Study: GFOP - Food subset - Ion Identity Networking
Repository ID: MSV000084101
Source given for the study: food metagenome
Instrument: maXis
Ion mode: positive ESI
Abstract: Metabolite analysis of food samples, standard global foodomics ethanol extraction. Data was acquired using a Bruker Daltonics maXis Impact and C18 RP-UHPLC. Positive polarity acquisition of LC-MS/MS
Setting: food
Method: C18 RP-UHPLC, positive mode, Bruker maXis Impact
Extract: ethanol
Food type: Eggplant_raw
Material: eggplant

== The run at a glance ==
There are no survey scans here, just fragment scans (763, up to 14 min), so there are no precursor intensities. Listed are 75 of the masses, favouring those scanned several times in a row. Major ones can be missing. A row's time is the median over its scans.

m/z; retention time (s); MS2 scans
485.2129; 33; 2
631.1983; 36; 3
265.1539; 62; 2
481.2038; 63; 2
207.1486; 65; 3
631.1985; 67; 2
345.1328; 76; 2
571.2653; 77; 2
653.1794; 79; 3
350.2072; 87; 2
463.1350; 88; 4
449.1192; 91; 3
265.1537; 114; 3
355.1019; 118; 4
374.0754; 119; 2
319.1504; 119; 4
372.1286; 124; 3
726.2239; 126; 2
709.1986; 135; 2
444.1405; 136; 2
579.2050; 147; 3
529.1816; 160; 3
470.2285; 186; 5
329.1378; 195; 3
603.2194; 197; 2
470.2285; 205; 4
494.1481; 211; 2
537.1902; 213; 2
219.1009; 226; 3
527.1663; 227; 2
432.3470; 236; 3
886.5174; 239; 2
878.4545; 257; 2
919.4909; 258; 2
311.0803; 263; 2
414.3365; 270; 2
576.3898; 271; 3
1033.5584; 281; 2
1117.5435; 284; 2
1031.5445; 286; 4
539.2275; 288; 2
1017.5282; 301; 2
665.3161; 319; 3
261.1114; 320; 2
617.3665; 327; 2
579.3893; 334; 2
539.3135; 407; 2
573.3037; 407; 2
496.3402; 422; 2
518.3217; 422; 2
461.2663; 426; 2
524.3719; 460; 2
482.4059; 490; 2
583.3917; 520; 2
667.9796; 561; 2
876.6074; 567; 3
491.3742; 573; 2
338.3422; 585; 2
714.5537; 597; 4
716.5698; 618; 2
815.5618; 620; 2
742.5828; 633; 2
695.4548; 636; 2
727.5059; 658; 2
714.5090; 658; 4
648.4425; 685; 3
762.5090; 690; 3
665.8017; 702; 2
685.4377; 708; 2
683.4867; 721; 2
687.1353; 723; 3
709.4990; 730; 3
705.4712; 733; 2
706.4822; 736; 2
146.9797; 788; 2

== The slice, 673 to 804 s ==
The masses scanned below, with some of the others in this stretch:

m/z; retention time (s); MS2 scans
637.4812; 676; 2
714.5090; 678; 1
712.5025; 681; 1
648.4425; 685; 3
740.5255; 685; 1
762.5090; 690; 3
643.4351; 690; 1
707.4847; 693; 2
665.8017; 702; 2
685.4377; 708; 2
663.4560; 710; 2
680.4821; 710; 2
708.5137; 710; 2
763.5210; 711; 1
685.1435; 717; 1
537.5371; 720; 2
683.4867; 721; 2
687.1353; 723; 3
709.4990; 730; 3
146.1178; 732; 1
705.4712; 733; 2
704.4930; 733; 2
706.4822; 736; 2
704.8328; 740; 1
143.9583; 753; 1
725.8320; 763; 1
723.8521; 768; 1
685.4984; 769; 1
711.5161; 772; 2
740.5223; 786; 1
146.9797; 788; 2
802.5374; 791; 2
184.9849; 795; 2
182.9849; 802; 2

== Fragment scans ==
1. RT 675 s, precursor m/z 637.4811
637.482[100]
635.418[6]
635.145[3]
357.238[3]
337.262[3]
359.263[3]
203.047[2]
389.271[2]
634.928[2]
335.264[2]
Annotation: Ion formula C39H66NaO5+; adduct and structure open. This ion alone may not settle the call.

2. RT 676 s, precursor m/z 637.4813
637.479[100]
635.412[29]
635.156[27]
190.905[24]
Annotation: Ion formula C39H66NaO5+; adduct and structure open. This ion alone may not settle the call.

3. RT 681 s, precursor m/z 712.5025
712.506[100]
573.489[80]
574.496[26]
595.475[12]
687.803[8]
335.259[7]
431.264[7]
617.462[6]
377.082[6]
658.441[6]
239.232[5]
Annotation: Candidate ion formulas, none certain: C39H70NO10+, score 0.11.

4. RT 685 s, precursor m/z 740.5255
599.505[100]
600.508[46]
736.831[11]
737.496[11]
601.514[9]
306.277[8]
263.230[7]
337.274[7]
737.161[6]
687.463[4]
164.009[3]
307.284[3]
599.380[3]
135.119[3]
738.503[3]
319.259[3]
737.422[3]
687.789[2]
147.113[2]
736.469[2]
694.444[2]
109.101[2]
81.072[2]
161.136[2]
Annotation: PE 36:4, C41H74NO8P, [M+H]+; phosphatidylethanolamine by its class-specific fragments.
Peaks: 599.505 = C39H67O4+ loss of C2H8NO4P | 337.274 = C21H37O3+ | 306.277 = C20H36NO+

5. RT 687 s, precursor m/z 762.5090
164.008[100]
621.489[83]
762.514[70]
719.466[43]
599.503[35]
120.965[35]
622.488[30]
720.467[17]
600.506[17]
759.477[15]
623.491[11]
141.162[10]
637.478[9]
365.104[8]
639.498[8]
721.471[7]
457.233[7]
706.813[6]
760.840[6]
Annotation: Comes out with scan 4, and the two masses fit one molecule, C41H74NO8P, as [M+H]+ there and [M+Na]+ here. Going by this scan only: Neutral losses: C2H8NO4P to 621.489. By mass alone: 141.162 C10H21+.

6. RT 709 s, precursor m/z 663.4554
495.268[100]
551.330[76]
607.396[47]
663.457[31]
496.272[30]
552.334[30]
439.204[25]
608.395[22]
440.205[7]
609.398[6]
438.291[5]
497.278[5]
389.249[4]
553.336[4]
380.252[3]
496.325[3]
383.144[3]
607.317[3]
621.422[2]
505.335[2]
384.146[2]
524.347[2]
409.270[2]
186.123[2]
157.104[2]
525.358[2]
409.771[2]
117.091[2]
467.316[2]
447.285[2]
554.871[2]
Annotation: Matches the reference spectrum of Tris(2,4-di-tert-butylphenyl)phosphate. Formula C42H63O4P, ion [M+H]+, structure c1cc(C(C)(C)C)cc(C(C)(C)C)c1OP(=O)(Oc1ccc(C(C)(C)C)cc1C(C)(C)C)Oc1ccc(C(C)(C)C)cc1C(C)(C)C.
Peaks: 663.457 = precursor | 607.396 = C38H56O4P+ loss of C4H8 | 551.330 = C34H48O4P+ loss of C8H16 | 495.268 = C30H40O4P+ loss of C12H24 | 439.204 = C26H32O4P+ | 383.144 = C22H24O4P+

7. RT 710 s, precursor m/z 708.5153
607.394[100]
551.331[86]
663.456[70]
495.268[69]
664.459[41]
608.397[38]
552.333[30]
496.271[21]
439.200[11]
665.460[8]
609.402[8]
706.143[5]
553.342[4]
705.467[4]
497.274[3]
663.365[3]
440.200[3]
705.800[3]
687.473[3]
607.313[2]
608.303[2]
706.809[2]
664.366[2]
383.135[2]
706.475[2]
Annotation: Neutral losses: C2H7N to 663.456. Candidate ion formulas, none certain: C37H75NO9P+, score 0.31.

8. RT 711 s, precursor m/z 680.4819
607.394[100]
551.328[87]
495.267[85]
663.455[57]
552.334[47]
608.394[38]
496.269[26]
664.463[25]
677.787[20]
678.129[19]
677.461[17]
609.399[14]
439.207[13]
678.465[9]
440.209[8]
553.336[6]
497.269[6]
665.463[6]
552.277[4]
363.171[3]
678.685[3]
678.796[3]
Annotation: Appears at about the same time as scan 6, and together they fit one molecule, C42H63O4P, as [M+H]+ there and [M+NH4]+ here. [M+NH4]+ of C42H63O4P, probably Tris(2,4-di-tert-butylphenyl)phosphate, CC(C)(C)c1ccc(OP(=O)(Oc2ccc(C(C)(C)C)cc2C(C)(C)C)Oc2ccc(C(C)(C)C)cc2C(C)(C)C)c(C(C)(C)C)c1. Estimated probability 0.74. Class: Organic phosphoric acids and derivatives.
Peaks: 663.455 = C42H64O4P+ loss of NH3 | 607.394 = C38H56O4P+ loss of C4H11N | 551.328 = C34H48O4P+ loss of C8H19N | 495.267 = C30H40O4P+ loss of C12H27N | 439.207 = C26H32O4P+
Candidates for C42H63O4P [M+NH4]+, with the chance of each: Tris(2,4-di-tert-butylphenyl)phosphate, CC(C)(C)c1ccc(OP(=O)(Oc2ccc(C(C)(C)C)cc2C(C)(C)C)Oc2ccc(C(C)(C)C)cc2C(C)(C)C)c(C(C)(C)C)c1, p=0.74 | other, p=0.26

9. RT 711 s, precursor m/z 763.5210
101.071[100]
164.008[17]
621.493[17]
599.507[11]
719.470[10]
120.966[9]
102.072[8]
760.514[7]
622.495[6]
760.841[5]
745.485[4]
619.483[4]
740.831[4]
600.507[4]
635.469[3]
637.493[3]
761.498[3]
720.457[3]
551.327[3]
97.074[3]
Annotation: Ion formula probably C42H77NaO8P+. This ion alone may not settle the call.

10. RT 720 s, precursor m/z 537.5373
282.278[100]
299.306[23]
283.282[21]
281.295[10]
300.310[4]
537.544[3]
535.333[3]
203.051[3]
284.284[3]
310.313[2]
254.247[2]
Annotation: [M+H]+ of C34H68N2O2; a weak lead is N-[2-(hexadecanoylamino)ethyl]hexadecanamide, CCCCCCCCCCCCCCCC(=O)NCCNC(=O)CCCCCCCCCCCCCCC or something close to it. Estimated probability 0.68. Class: Fatty Acyls.
Peaks: 299.306 = C18H39N2O+ | 282.278 = C18H36NO+ | 281.295 = C18H37N2+

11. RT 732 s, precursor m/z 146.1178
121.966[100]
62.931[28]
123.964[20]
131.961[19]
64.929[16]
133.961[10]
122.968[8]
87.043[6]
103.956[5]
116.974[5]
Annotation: Ion formula C7H16NO2+; adduct and structure open. Some main peaks are unassigned, so the spectrum may be mixed.

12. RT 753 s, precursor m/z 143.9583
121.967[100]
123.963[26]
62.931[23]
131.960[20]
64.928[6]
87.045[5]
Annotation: Likely inorganic or metal-containing ion. Estimated probability 0.80.

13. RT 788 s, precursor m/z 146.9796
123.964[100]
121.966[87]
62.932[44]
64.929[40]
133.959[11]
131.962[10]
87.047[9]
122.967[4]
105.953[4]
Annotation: Likely inorganic or metal-containing ion. Estimated probability 0.80.

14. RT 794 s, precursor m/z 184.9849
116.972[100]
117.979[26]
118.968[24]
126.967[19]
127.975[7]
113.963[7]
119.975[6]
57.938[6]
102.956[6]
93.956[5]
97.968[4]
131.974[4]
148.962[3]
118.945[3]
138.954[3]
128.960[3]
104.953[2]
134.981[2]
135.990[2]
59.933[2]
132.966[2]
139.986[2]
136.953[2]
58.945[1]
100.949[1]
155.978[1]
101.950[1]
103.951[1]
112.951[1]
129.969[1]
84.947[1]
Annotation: Likely inorganic or metal-containing ion. Estimated probability 0.80.

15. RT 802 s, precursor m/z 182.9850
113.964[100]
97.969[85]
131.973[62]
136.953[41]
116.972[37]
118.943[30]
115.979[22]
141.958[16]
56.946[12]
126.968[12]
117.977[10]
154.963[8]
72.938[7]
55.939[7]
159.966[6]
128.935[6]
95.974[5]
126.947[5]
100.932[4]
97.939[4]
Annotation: Likely inorganic or metal-containing ion. Estimated probability 0.80.

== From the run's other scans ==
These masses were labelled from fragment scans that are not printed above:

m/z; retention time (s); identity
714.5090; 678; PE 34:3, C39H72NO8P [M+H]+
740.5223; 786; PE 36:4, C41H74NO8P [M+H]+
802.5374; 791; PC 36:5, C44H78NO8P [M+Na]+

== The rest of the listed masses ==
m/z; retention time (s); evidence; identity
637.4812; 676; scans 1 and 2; probably C39H66NaO5+
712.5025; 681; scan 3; unknown
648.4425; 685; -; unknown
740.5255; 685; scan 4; PE 36:4, C41H74NO8P [M+H]+
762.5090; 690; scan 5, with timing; probably [M+Na]+ of the molecule that gives 740.5255 (PE 36:4)
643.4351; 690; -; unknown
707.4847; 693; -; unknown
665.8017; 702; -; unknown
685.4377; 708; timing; probably [M+Na]+ of the molecule that gives 663.4560 (putatively Tris(2,4-di-tert-butylphenyl)phosphate), usually a lab contaminant
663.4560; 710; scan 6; putatively Tris(2,4-di-tert-butylphenyl)phosphate, C42H63O4P [M+H]+, usually a lab contaminant
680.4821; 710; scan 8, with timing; probably [M+NH4]+ of the molecule that gives 663.4560 (putatively Tris(2,4-di-tert-butylphenyl)phosphate), usually a lab contaminant
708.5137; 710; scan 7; unknown
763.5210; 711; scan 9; tentatively C42H77NaO8P+
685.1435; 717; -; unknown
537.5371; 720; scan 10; tentatively N-[2-(hexadecanoylamino)ethyl]hexadecanamide or an isomer, C34H68N2O2 [M+H]+, usually a lab contaminant
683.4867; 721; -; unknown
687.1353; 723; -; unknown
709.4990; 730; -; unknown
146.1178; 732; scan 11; probably C7H16NO2+ (the spectrum may be mixed)
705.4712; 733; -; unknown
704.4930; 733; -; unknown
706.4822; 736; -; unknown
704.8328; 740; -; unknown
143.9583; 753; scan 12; probably an inorganic or metal-containing ion
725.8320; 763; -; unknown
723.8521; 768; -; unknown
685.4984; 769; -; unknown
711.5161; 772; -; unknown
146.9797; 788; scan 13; probably an inorganic or metal-containing ion
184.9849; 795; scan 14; probably an inorganic or metal-containing ion
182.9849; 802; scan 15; probably an inorganic or metal-containing ion

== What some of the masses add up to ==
- At 685 s, 2 masses probably come from one molecule, PE 36:4 (C41H74NO8P): 740.5255 [M+H]+ and 762.5090 [M+Na]+.
- At 710 s, 3 masses probably come from one molecule, putatively Tris(2,4-di-tert-butylphenyl)phosphate (C42H63O4P), usually a lab contaminant: 663.4560 [M+H]+, 685.4377 [M+Na]+ and 680.4821 [M+NH4]+.